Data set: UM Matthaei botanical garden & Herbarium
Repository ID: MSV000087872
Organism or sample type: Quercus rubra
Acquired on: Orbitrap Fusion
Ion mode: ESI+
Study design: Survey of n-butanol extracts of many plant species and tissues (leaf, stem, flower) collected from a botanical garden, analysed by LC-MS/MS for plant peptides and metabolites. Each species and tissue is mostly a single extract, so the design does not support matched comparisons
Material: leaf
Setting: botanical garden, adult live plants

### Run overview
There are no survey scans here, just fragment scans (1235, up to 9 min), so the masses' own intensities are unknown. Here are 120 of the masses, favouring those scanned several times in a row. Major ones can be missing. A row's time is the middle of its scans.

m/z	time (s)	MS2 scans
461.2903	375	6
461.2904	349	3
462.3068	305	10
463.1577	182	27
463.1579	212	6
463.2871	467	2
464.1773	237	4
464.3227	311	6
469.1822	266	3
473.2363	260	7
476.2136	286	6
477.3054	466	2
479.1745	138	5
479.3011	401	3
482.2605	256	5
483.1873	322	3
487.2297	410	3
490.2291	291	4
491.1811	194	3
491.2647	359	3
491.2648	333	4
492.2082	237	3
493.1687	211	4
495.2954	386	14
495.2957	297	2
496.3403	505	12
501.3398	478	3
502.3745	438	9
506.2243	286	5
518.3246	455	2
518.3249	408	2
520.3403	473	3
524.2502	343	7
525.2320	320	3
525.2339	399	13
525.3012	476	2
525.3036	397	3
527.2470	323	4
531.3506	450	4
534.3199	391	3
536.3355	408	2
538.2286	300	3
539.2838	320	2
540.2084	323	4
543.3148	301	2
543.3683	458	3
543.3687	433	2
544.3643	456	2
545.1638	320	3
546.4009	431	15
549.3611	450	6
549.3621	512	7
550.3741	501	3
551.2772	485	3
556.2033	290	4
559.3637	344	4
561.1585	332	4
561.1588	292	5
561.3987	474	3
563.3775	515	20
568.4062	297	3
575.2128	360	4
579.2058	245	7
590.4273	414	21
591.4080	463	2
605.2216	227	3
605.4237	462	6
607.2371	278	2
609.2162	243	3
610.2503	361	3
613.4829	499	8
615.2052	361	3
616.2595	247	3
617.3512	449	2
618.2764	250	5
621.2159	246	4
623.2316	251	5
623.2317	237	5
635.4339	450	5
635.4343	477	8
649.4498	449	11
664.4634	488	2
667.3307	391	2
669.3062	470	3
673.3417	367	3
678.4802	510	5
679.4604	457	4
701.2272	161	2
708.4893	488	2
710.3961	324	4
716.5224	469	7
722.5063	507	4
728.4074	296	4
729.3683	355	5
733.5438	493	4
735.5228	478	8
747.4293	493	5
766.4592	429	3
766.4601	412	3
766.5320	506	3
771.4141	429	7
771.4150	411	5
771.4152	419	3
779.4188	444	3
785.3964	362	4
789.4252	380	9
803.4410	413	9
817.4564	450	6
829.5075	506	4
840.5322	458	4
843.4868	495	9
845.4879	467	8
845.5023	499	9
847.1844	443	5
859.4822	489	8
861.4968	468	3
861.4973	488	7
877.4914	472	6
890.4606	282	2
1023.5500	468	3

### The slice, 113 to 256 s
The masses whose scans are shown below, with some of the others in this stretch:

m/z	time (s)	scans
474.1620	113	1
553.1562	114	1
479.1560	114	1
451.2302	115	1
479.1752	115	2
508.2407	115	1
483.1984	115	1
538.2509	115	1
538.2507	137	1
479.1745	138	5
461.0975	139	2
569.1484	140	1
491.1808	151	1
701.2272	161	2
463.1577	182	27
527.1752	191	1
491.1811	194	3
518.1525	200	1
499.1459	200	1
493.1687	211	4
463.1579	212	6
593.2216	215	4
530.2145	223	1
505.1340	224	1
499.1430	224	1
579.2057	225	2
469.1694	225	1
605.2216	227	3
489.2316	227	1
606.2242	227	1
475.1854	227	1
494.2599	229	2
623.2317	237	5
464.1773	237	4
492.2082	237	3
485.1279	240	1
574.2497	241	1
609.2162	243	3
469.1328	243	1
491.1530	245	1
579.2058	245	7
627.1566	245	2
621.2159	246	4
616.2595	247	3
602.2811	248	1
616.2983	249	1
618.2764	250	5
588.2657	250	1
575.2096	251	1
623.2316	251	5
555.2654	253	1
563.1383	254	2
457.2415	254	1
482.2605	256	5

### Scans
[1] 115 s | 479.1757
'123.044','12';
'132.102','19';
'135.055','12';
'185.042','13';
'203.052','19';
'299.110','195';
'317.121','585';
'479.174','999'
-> Tentative composition C18H32NaO13+. Confidence 0.83.
Fragment ions: 299.110 C12H20NaO7+ | 317.121 C12H22NaO8+ | 479.174 C18H32NaO13+ (precursor)

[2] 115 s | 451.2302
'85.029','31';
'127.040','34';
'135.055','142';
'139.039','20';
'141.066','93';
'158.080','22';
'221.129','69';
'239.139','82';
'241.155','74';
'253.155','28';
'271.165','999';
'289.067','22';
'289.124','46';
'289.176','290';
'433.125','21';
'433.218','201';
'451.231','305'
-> Precursor loses C6H10O5 to 289.176. Fragments with one fitting formula: 141.066 C6H9N2O2+. Candidate ion formulas, none certain: C20H31N6O6+ 0.41. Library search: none.

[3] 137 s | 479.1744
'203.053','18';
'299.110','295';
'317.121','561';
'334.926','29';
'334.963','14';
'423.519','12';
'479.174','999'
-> Tentative composition C18H32NaO13+. Confidence 0.83.
Fragment ions: 299.110 C12H20NaO7+ | 317.121 C12H22NaO8+ | 479.174 C18H32NaO13+ (precursor)

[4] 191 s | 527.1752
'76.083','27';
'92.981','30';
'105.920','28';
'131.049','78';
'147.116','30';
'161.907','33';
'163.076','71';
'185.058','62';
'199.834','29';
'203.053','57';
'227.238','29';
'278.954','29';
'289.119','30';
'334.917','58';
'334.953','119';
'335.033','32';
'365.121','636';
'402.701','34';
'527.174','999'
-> Tentative composition C22H32NaO13+. Confidence 0.73.
Fragment ions: 131.049 C9H7O+ | 147.116 C11H15+ | 163.076 C10H11O2+ | 185.058 C10H10NaO2+ | 203.053 C6H12NaO6+ | 365.121 C16H22NaO8+ | 527.174 C22H32NaO13+ (precursor)

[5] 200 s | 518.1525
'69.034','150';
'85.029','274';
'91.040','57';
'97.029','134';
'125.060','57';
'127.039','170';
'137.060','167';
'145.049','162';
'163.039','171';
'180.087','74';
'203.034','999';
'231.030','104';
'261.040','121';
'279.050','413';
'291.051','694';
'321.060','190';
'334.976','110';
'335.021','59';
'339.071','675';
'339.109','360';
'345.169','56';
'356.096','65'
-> C21H28NO14+; most likely C21H24O14 as [M+NH4]+. No structure assigned. Confidence 0.96.
Fragment ions: 69.034 C4H5O+ | 85.029 C4H5O2+ | 91.040 C3H7O3+ | 97.029 C5H5O2+ | 125.060 C7H9O2+ | 127.039 C6H7O3+ | 137.060 C8H9O2+ | 145.049 C6H9O4+ | 163.039 C9H7O3+ | 180.087 C6H14NO5+ | 203.034 C11H7O4+ | 231.030 C12H7O5+ | 261.040 C13H9O6+ | 279.050 C13H11O7+ | 291.051 C14H11O7+ | 321.060 C15H13O8+ | 334.976 C9H5NO13+• | 339.071 C15H15O9+ | 339.109 C16H19O8+ | 356.096 C15H18NO9+

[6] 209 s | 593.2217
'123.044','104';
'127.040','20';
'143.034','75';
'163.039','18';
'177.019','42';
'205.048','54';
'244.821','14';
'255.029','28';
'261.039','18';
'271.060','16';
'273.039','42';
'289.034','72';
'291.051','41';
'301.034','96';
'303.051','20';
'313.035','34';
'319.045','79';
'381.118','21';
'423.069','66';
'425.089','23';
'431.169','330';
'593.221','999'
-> Precursor loses C6H10O5 to 431.169. Fragments with one fitting formula: 127.040 C6H7O3+, 123.044 C7H7O2+. No formula scored well. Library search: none.

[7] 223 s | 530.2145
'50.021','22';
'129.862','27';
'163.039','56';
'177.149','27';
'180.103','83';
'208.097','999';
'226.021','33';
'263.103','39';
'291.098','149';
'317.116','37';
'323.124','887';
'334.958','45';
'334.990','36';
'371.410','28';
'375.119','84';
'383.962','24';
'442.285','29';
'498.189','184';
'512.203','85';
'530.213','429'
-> Precursor loses CH4O to 498.189. Candidate ion formulas, none certain: C26H32N3O9+ 0.11. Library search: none.

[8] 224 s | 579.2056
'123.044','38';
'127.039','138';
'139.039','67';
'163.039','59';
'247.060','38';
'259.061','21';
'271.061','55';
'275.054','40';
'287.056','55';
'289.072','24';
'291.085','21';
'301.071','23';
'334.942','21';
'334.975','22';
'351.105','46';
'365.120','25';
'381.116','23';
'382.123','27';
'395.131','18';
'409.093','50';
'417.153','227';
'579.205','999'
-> C26H36NaO13+; most likely C26H36O13 as [M+Na]+. No structure assigned. Confidence 0.92.
Fragment ions: 123.044 C7H7O2+ | 127.039 C6H7O3+ | 139.039 C7H7O3+ | 163.039 C9H7O3+ | 247.060 C13H11O5+ | 259.061 C14H11O5+ | 271.061 C15H11O5+ | 275.054 C14H11O6+ | 287.056 C15H11O6+ | 289.072 C15H13O6+ | 301.071 C16H13O6+ | 351.105 C15H20NaO8+ | 365.120 C16H22NaO8+ | 381.116 C16H22NaO9+ | 382.123 C16H23NaO9+• | 395.131 C17H24NaO9+ | 417.153 C20H26NaO8+ | 579.205 C26H36NaO13+ (precursor)

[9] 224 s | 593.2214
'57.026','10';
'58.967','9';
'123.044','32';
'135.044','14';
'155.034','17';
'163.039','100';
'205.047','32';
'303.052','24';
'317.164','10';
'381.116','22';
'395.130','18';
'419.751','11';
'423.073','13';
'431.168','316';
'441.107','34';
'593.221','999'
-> C27H38NaO13+; most likely C27H38O13 as [M+Na]+. No structure assigned. Confidence 0.98.
Fragment ions: 123.044 C7H7O2+ | 135.044 C8H7O2+ | 155.034 C7H7O4+ | 163.039 C9H7O3+ | 205.047 C9H10NaO4+ | 303.052 C15H11O7+ | 381.116 C16H22NaO9+ | 395.130 C17H24NaO9+ | 431.168 C21H28NaO8+ | 593.221 C27H38NaO13+ (precursor)

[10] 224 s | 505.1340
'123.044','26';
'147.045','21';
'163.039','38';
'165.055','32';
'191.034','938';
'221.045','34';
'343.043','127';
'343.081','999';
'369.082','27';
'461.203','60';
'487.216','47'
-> C24H25O12+; most likely C24H24O12 as [M+H]+. No structure assigned. Confidence 0.95. Class: Flavonoids.
Possible structures for C24H24O12 [M+H]+ (probability): O=c1ccc2c(OC3OC(CO)C(O)C(O)C3O)cc3c(c2o1)CC(O)C(c1ccc(O)c(O)c1)O3 (in silico): 0.07 | O=c1ccc2c3c(c(OC4OC(CO)C(O)C(O)C4O)cc2o1)CC(O)C(c1ccc(O)c(O)c1)O3 (in silico): 0.03 | something else: 0.90
Fragment ions: 191.034 C10H7O4+ | 343.043 C17H11O8+ | 343.081 C18H15O7+

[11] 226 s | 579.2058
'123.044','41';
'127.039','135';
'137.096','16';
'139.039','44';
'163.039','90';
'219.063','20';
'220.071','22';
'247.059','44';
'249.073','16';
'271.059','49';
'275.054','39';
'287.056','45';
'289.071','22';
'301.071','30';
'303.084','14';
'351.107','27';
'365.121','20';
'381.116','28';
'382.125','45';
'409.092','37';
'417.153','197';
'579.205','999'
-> C26H36NaO13+; most likely C26H36O13 as [M+Na]+. No structure assigned. Confidence 0.92.
Fragment ions: 123.044 C7H7O2+ | 127.039 C6H7O3+ | 137.096 C9H13O+ | 139.039 C7H7O3+ | 163.039 C9H7O3+ | 219.063 C10H12NaO4+ | 220.071 C10H13NaO4+• | 247.059 C11H12NaO5+ | 249.073 C11H14NaO5+ | 287.056 C15H11O6+ | 289.071 C15H13O6+ | 301.071 C16H13O6+ | 303.084 C14H16NaO6+ | 365.121 C16H22NaO8+ | 381.116 C16H22NaO9+ | 417.153 C20H26NaO8+ | 579.205 C26H36NaO13+ (precursor)

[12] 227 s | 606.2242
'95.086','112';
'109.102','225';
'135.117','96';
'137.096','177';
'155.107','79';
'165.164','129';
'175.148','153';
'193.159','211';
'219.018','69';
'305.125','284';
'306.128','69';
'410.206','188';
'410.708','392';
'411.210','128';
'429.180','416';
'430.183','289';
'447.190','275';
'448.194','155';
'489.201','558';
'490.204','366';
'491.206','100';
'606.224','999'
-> Fragments with one fitting formula: 165.164 C12H21+, 137.096 C9H13O+, 135.117 C10H15+, 109.102 C8H13+, 95.086 C7H11+. No formula scored well. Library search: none.

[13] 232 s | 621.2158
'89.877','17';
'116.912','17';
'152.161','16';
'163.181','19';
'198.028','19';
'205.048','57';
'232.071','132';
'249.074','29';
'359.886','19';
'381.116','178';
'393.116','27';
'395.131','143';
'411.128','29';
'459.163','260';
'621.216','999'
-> C28H38NaO14+; most likely C28H38O14 as [M+Na]+. No structure assigned. Confidence 0.98. Class: Lignan glycosides.
Possible structures for C28H38O14 [M+Na]+ (probability): COc1cc(C=CCO)cc(OC)c1OC(CO)C(O)c1cc(OC)c(OC2OC(CO)C(O)C(O)C2O)c(OC)c1: 0.44 | COc1cc(C(O)C(COC2OC(CO)C(O)C(O)C2O)Oc2c(OC)cc(CC=CO)cc2OC)cc(OC)c1O: 0.04 | COc1cc(OC(CO)C(O)c2cc(OC)c(OC3OC(CO)C(O)C(O)C3O)c(OC)c2)c(OC)cc1C=CCO: 0.04 | something else: 0.48
Fragment ions: 205.048 C9H10NaO4+ | 232.071 C11H13NaO4+• | 249.074 C11H14NaO5+ | 381.116 C16H22NaO9+ | 395.131 C17H24NaO9+ | 459.163 C22H28NaO9+ | 621.216 C28H38NaO14+ (precursor)

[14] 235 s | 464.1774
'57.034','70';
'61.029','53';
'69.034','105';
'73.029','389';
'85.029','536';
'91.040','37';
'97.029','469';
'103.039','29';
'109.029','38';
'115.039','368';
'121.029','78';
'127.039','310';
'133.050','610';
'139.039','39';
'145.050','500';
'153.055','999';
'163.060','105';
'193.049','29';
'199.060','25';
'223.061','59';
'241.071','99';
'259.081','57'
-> Gaultherin, C19H26O12, [M+NH4]+, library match (level 2). SMILES COC(=O)c1ccccc1OC1OC(COC2OCC(O)C(O)C2O)C(O)C(O)C1O No standard was run, so an isomer is possible. Class: Organic oxygen compounds / Organooxygen compounds.
Fragment ions: 57.034 C3H5O+ | 61.029 C2H5O2+ | 69.034 C4H5O+ | 73.029 C3H5O2+ | 85.029 C4H5O2+ | 91.040 C3H7O3+ | 97.029 C5H5O2+ | 109.029 C6H5O2+ | 115.039 C5H7O3+ | 121.029 C7H5O2+ | 127.039 C6H7O3+ | 133.050 C5H9O4+ | 145.050 C6H9O4+ | 153.055 C8H9O3+ | 163.060 C6H11O5+ | 193.049 C10H9O4+ | 199.060 C9H11O5+ | 223.061 C11H11O5+ | 241.071 C11H13O6+ | 259.081 C11H15O7+

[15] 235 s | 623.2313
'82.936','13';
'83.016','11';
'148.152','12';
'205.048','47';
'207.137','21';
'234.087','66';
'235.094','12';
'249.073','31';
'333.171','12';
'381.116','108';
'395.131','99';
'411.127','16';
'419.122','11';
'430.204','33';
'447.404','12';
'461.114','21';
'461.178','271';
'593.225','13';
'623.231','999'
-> C28H40NaO14+; most likely C28H40O14 as [M+Na]+. No structure assigned. Confidence 0.97. Class: Lignan glycosides.
Possible structures for C28H40O14 [M+Na]+ (probability): COc1cc(CCCO)cc(OC)c1OC(CO)C(O)c1cc(OC)c(OC2OC(CO)C(O)C(O)C2O)c(OC)c1 (in silico): 0.16 | something else: 0.84
Fragment ions: 205.048 C9H10NaO4+ | 207.137 C13H19O2+ | 234.087 C11H15NaO4+• | 235.094 C11H16NaO4+ | 249.073 C11H14NaO5+ | 333.171 C19H25O5+ | 395.131 C17H24NaO9+ | 461.178 C22H30NaO9+ | 623.231 C28H40NaO14+ (precursor)

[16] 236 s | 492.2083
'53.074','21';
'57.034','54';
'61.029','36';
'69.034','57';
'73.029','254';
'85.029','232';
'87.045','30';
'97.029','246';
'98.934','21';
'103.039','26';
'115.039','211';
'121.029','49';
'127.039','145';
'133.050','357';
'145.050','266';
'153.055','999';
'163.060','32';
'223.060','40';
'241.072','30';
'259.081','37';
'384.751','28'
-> C21H34NO12+; most likely C21H30O12 as [M+NH4]+. No structure assigned. Confidence 1.00.
Fragment ions: 57.034 C3H5O+ | 69.034 C4H5O+ | 73.029 C3H5O2+ | 85.029 C4H5O2+ | 97.029 C5H5O2+ | 115.039 C5H7O3+ | 121.029 C7H5O2+ | 127.039 C6H7O3+ | 133.050 C5H9O4+ | 145.050 C6H9O4+ | 153.055 C8H9O3+

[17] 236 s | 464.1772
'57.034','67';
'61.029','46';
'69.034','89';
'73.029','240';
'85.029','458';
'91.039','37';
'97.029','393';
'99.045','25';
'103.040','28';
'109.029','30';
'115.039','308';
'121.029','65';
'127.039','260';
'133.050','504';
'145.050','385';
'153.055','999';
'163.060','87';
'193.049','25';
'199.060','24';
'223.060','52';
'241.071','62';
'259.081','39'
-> Neutral formula C19H26O12 ([M+NH4]+); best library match Gaultherin, SMILES COC(=O)c1ccccc1OC1OC(COC2OCC(O)C(O)C2O)C(O)C(O)C1O. A positional isomer or stereoisomer could give the same spectrum. Class: Organooxygen compounds.
Fragment ions: 57.034 C3H5O+ | 61.029 C2H5O2+ | 69.034 C4H5O+ | 73.029 C3H5O2+ | 85.029 C4H5O2+ | 91.039 C3H7O3+ | 97.029 C5H5O2+ | 99.045 C5H7O2+ | 109.029 C6H5O2+ | 115.039 C5H7O3+ | 121.029 C7H5O2+ | 127.039 C6H7O3+ | 133.050 C5H9O4+ | 145.050 C6H9O4+ | 153.055 C8H9O3+ | 163.060 C6H11O5+ | 193.049 C10H9O4+ | 199.060 C9H11O5+ | 223.060 C11H11O5+ | 241.071 C11H13O6+ | 259.081 C11H15O7+

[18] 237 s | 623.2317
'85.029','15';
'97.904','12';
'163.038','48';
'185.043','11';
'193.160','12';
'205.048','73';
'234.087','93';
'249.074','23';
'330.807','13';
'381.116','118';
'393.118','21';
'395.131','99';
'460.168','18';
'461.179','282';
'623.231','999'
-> C28H40NaO14+; most likely C28H40O14 as [M+Na]+. No structure assigned. Confidence 0.98. Class: Lignan glycosides.
Possible structures for C28H40O14 [M+Na]+ (probability): COc1cc(CCCO)cc(OC)c1OC(CO)C(O)c1cc(OC)c(OC2OC(CO)C(O)C(O)C2O)c(OC)c1 (in silico): 0.16 | something else: 0.84
Fragment ions: 85.029 C4H5O2+ | 163.038 C9H7O3+ | 185.043 C6H10NaO5+ | 205.048 C9H10NaO4+ | 234.087 C11H15NaO4+• | 249.074 C11H14NaO5+ | 395.131 C17H24NaO9+ | 461.179 C22H30NaO9+ | 623.231 C28H40NaO14+ (precursor)

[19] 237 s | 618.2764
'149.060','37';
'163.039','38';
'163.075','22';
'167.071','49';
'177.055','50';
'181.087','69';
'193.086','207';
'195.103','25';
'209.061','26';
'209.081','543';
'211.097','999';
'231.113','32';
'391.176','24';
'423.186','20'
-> C28H44NO14+; most likely C28H40O14 as [M+NH4]+. No structure assigned. Confidence 1.00. Class: Lignan glycosides.
Possible structures for C28H40O14 [M+NH4]+ (probability): COc1cc(C(OC2OC(CO)C(O)C(O)C2O)C(CO)Oc2c(OC)cc(CCCO)cc2OC)cc(OC)c1O (in silico): 0.06 | COc1cc(CCCO)cc(OC)c1OC(CO)C(O)c1cc(OC)c(OC2OC(CO)C(O)C(O)C2O)c(OC)c1 (in silico): 0.04 | COc1cc(C(O)C(COC2OC(CO)C(O)C(O)C2O)Oc2c(OC)cc(CCCO)cc2OC)cc(OC)c1O (in silico): 0.03 | something else: 0.87
Fragment ions: 167.071 C9H11O3+ | 177.055 C10H9O3+ | 181.087 C10H13O3+ | 193.086 C11H13O3+ | 209.081 C11H13O4+ | 211.097 C11H15O4+

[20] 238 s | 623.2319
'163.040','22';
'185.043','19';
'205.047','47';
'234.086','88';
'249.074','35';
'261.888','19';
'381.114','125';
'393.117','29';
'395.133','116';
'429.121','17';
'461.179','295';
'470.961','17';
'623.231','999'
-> C28H40NaO14+; most likely C28H40O14 as [M+Na]+. No structure assigned. Confidence 0.98. Class: Lignan glycosides.
Possible structures for C28H40O14 [M+Na]+ (probability): COc1cc(CCCO)cc(OC)c1OC(CO)C(O)c1cc(OC)c(OC2OC(CO)C(O)C(O)C2O)c(OC)c1 (in silico): 0.16 | something else: 0.84
Fragment ions: 163.040 C9H7O3+ | 205.047 C9H10NaO4+ | 234.086 C11H15NaO4+• | 249.074 C11H14NaO5+ | 381.114 C16H22NaO9+ | 429.121 C13H26NaO14+ | 461.179 C22H30NaO9+ | 623.231 C28H40NaO14+ (precursor)

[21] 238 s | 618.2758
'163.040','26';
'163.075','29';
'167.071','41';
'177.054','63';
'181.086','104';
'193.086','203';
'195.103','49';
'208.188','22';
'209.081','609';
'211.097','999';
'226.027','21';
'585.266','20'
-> C28H44NO14+; most likely C28H40O14 as [M+NH4]+. No structure assigned. Confidence 1.00. Class: Lignan glycosides.
Possible structures for C28H40O14 [M+NH4]+ (probability): COc1cc(C(OC2OC(CO)C(O)C(O)C2O)C(CO)Oc2c(OC)cc(CCCO)cc2OC)cc(OC)c1O (in silico): 0.06 | COc1cc(CCCO)cc(OC)c1OC(CO)C(O)c1cc(OC)c(OC2OC(CO)C(O)C(O)C2O)c(OC)c1 (in silico): 0.04 | COc1cc(C(O)C(COC2OC(CO)C(O)C(O)C2O)Oc2c(OC)cc(CCCO)cc2OC)cc(OC)c1O (in silico): 0.03 | something else: 0.87
Fragment ions: 167.071 C9H11O3+ | 177.054 C10H9O3+ | 181.086 C10H13O3+ | 193.086 C11H13O3+ | 209.081 C11H13O4+ | 211.097 C11H15O4+

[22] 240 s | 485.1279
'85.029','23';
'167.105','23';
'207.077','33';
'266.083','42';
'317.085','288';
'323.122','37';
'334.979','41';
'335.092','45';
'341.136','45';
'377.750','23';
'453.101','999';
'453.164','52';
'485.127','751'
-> C19H26NaO13+; most likely C19H26O13 as [M+Na]+. No structure assigned. Confidence 0.94.
Fragment ions: 317.085 C11H18NaO9+ | 453.101 C18H22NaO12+ | 485.127 C19H26NaO13+ (precursor)

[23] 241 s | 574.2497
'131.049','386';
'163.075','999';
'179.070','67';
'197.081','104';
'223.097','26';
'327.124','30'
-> Ion formula C26H40NO13+; adduct and structure open. This ion alone may not settle the call. Confidence 0.91.
Fragment ions: 131.049 C9H7O+ | 163.075 C10H11O2+ | 179.070 C10H11O3+ | 197.081 C10H13O4+

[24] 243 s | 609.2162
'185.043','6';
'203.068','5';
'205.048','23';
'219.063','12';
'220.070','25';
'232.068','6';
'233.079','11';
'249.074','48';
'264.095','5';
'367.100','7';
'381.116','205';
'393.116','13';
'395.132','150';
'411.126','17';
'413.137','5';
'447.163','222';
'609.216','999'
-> C27H38NaO14+; most likely C27H38O14 as [M+Na]+. No structure assigned. Confidence 0.98. Class: Lignan glycosides.
Fragment ions: 205.048 C9H10NaO4+ | 219.063 C10H12NaO4+ | 220.070 C10H13NaO4+• | 233.079 C11H14NaO4+ | 249.074 C11H14NaO5+ | 381.116 C16H22NaO9+ | 393.116 C17H22NaO9+ | 395.132 C17H24NaO9+ | 411.126 C17H24NaO10+ | 447.163 C21H28NaO9+ | 609.216 C27H38NaO14+ (precursor)

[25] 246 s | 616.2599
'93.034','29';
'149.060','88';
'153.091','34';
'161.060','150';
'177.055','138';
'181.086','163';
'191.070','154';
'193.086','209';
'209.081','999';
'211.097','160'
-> This mass peaks at the same time as that of scan 13, and the two masses fit one molecule, C28H38O14, as [M+Na]+ there and [M+NH4]+ here. Tentatively COc1cc(C=CCO)cc(OC)c1OC(CO)C(O)c1cc(OC)c(OC2OC(CO)C(O)C(O)C2O)c(OC)c1 or a related isomer (C28H38O14, [M+NH4]+). Confidence 0.52. Class: Lignan glycosides.
Possible structures for C28H38O14 [M+NH4]+ (probability): COc1cc(C=CCO)cc(OC)c1OC(CO)C(O)c1cc(OC)c(OC2OC(CO)C(O)C(O)C2O)c(OC)c1: 0.11 | COc1cc(C(O)C(COC2OC(CO)C(O)C(O)C2O)Oc2c(OC)cc(C=CCO)cc2OC)cc(OC)c1O: 0.09 | COc1cc(C(O)C(CO)Oc2c(OC)cc(C=CCOC3OC(CO)C(O)C(O)C3O)cc2OC)cc(OC)c1O: 0.04 | COc1cc(C(O)C(COC2C(O)OC(CO)C(O)C2O)Oc2c(OC)cc(C=CCO)cc2OC)cc(OC)c1O: 0.03 | something else: 0.73
Fragment ions: 149.060 C9H9O2+ | 161.060 C10H9O2+ | 177.055 C10H9O3+ | 181.086 C10H13O3+ | 191.070 C11H11O3+ | 193.086 C11H13O3+ | 209.081 C11H13O4+ | 211.097 C11H15O4+

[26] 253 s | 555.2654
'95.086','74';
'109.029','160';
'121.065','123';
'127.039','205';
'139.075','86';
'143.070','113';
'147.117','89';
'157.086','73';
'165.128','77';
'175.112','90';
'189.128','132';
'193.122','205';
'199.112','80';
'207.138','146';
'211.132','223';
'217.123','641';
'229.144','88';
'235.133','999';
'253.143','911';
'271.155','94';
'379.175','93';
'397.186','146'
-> Candidate ion formulas, none certain: C24H43O14+ 0.86. The first would be C24H42O14 as [M+H]+. If C24H43O14+: assigned product ions: 271.155 C14H23O5+, 253.143 C14H21O4+, 235.133 C14H19O3+, 229.144 C12H21O4+, 217.123 C14H17O2+, 211.132 C12H19O3+, 207.138 C13H19O2+, 199.112 C14H15O+, 193.122 C12H17O2+, 189.128 C13H17O+, 175.112 C12H15O+, 165.128 C11H17O+, 157.086 C8H13O3+, 147.117 C11H15+, 143.070 C7H11O3+, 139.075 C8H11O2+, 127.039 C6H7O3+, 121.065 C8H9O+, 109.029 C6H5O2+, 95.086 C7H11+. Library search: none.

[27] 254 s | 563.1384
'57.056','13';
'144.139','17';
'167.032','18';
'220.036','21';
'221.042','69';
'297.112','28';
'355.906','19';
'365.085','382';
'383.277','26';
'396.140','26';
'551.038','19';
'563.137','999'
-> Tentatively COc1cc(C(=O)OCC2OC(Oc3c(OC)cc(C(=O)O)cc3OC)C(O)C(O)C2O)cc(OC)c1O or a related isomer (C24H28O14, [M+Na]+). Confidence 0.57. Class: Tannins.
Fragment ions: 167.032 C6H8NaO4+ | 221.042 C9H10NaO5+ | 297.112 C18H17O4+ | 365.085 C15H18NaO9+ | 563.137 C24H28NaO14+ (precursor)

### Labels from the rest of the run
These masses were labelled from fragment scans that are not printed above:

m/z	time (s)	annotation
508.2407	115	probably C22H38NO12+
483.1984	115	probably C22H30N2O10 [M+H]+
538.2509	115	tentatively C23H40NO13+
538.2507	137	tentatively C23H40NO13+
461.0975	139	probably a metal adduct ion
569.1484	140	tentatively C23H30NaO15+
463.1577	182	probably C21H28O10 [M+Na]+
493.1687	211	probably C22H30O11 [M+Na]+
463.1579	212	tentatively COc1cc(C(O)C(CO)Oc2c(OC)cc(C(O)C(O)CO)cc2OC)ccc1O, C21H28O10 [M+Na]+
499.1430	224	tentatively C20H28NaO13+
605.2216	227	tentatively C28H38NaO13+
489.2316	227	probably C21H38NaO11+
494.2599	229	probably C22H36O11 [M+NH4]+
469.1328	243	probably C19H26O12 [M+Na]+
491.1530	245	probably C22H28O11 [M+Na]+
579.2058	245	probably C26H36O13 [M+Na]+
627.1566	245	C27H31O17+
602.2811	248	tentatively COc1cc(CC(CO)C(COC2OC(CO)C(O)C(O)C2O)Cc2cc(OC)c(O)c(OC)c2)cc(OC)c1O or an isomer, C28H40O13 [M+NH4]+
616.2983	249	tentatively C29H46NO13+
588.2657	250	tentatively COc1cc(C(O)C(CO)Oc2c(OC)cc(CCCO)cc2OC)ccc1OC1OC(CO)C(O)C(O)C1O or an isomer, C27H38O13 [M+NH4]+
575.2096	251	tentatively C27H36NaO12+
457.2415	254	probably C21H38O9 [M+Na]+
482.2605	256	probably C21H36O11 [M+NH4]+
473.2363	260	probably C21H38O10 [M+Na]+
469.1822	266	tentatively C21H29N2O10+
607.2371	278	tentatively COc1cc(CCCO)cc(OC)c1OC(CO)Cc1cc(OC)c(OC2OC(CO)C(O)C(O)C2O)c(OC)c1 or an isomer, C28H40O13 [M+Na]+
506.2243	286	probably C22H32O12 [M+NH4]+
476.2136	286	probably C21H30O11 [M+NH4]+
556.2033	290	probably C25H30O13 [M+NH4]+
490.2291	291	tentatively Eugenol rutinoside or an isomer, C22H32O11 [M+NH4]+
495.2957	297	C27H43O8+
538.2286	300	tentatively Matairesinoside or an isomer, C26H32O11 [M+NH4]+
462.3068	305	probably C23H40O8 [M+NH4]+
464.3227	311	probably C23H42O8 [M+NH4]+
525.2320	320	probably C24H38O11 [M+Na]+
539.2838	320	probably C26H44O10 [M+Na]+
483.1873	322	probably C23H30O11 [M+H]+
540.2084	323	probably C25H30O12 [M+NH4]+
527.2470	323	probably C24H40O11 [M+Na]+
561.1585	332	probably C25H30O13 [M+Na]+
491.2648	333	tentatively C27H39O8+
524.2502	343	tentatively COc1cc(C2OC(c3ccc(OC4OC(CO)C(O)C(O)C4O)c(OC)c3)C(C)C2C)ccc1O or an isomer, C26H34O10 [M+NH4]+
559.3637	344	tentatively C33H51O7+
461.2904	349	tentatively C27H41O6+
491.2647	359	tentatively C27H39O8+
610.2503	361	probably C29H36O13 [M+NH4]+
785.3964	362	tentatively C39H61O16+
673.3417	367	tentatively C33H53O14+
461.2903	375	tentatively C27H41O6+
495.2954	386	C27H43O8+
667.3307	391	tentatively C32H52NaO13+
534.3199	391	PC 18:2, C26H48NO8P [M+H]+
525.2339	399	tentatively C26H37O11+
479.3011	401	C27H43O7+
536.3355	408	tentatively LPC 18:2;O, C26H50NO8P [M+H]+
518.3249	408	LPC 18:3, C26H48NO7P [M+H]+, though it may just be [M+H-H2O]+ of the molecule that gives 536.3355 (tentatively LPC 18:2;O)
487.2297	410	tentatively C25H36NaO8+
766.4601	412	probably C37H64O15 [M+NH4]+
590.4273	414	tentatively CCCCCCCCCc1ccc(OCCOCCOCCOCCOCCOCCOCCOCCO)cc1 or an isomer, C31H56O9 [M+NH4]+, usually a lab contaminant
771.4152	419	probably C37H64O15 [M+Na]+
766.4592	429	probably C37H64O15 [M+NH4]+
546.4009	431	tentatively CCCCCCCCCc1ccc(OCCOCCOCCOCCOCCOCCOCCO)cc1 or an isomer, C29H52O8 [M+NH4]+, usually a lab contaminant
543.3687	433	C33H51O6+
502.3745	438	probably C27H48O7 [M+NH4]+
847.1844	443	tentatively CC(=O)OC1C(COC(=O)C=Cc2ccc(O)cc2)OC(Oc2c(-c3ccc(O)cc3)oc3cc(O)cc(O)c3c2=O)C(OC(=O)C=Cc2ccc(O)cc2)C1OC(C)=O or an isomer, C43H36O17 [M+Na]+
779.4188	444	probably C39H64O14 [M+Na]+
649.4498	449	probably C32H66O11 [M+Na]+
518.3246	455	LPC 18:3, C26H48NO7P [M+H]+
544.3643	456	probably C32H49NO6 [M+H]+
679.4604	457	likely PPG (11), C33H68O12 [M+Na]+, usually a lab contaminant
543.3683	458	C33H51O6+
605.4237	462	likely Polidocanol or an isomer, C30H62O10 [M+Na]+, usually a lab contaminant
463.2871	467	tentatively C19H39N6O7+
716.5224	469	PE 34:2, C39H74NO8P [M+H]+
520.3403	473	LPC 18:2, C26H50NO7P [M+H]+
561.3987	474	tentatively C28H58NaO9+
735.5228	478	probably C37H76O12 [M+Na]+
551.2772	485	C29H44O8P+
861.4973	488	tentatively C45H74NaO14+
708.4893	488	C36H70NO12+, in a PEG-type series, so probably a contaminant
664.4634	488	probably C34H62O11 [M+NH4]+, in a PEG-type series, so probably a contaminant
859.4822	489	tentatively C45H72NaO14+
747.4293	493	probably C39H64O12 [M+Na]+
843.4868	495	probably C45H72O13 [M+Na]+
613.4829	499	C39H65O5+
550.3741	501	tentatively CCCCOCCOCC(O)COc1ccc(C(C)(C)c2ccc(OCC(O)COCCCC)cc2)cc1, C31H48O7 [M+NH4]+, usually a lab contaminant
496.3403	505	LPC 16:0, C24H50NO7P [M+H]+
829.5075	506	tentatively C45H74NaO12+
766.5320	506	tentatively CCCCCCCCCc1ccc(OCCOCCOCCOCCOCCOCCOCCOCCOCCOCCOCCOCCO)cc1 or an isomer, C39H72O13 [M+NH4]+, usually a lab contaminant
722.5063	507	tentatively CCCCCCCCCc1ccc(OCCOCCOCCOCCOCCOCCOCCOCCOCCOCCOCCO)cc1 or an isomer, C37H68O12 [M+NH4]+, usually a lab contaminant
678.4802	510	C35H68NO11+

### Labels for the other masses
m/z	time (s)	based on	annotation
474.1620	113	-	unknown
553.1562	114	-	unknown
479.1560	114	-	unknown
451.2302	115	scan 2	unknown
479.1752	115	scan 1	tentatively C18H32NaO13+
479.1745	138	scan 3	tentatively C18H32NaO13+
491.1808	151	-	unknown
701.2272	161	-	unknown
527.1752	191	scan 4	tentatively C22H32NaO13+
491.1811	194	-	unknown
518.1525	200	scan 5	probably C21H24O14 [M+NH4]+
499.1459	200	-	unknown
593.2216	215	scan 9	probably C27H38O13 [M+Na]+
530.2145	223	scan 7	unknown
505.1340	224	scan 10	probably C24H24O12 [M+H]+
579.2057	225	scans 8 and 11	probably C26H36O13 [M+Na]+
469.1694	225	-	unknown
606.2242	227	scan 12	unknown
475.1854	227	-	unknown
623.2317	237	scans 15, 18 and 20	probably C28H40O14 [M+Na]+
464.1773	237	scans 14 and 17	putatively Gaultherin or an isomer, C19H26O12 [M+NH4]+
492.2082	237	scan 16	probably C21H30O12 [M+NH4]+
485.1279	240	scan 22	probably C19H26O13 [M+Na]+
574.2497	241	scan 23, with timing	probably [M+NH4]+ of the molecule that gives 579.2058 (C26H36O13)
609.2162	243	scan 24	probably C27H38O14 [M+Na]+
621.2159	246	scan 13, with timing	probably [M+Na]+ of the molecule that gives 616.2595 (C28H38O14)
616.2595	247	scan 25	tentatively COc1cc(C=CCO)cc(OC)c1OC(CO)C(O)c1cc(OC)c(OC2OC(CO)C(O)C(O)C2O)c(OC)c1 or an isomer, C28H38O14 [M+NH4]+
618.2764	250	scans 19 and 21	probably C28H40O14 [M+NH4]+
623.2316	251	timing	probably [M+Na]+ of the molecule that gives 618.2764 (C28H40O14)
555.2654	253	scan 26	unknown
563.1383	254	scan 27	tentatively COc1cc(C(=O)OCC2OC(Oc3c(OC)cc(C(=O)O)cc3OC)C(O)C(O)C2O)cc(OC)c1O or an isomer, C24H28O14 [M+Na]+
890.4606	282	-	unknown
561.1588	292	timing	probably [M+Na]+ of the molecule that gives 556.2033 (C25H30O13)
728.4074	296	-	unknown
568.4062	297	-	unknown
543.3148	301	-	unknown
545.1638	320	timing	probably [M+Na]+ of the molecule that gives 540.2084 (C25H30O12)
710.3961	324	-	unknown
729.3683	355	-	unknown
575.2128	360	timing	probably [M+H-H2O]+ of the molecule that gives 610.2503 (C29H36O13)
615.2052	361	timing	probably [M+Na]+ of the molecule that gives 610.2503 (C29H36O13)
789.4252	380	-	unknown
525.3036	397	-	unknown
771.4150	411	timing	probably [M+Na]+ of the molecule that gives 766.4601 (C37H64O15)
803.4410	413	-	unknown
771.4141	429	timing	probably [M+Na]+ of the molecule that gives 766.4592 (C37H64O15)
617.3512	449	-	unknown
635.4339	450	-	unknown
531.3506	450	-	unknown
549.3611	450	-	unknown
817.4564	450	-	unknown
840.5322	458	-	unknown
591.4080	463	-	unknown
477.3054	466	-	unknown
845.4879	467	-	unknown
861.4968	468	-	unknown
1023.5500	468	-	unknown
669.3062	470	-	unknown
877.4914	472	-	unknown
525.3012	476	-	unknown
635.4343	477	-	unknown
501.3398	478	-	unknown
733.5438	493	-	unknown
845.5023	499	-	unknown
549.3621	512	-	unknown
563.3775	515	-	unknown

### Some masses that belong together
- At 245 s, 2 masses probably come from one molecule, C26H36O13: 579.2058 [M+Na]+ and 574.2497 [M+NH4]+.
- At 247 s, 2 masses probably come from one molecule, tentatively COc1cc(C=CCO)cc(OC)c1OC(CO)C(O)c1cc(OC)c(OC2OC(CO)C(O)C(O)C2O)c(OC)c1 or an isomer (C28H38O14): 616.2595 [M+NH4]+ and 621.2159 [M+Na]+.
- At 250 s, 2 masses probably come from one molecule, C28H40O14: 618.2764 [M+NH4]+ and 623.2316 [M+Na]+.
- At 290 s, 2 masses probably come from one molecule, C25H30O13: 556.2033 [M+NH4]+ and 561.1588 [M+Na]+.
- At 323 s, 2 masses probably come from one molecule, C25H30O12: 540.2084 [M+NH4]+ and 545.1638 [M+Na]+.
- At 361 s, 3 masses probably come from one molecule, C29H36O13: 610.2503 [M+NH4]+, 615.2052 [M+Na]+ and 575.2128 [M+H-H2O]+.
- At 412 s, 2 masses probably come from one molecule, C37H64O15: 766.4601 [M+NH4]+ and 771.4150 [M+Na]+.
- At 429 s, 2 masses probably come from one molecule, C37H64O15: 766.4592 [M+NH4]+ and 771.4141 [M+Na]+.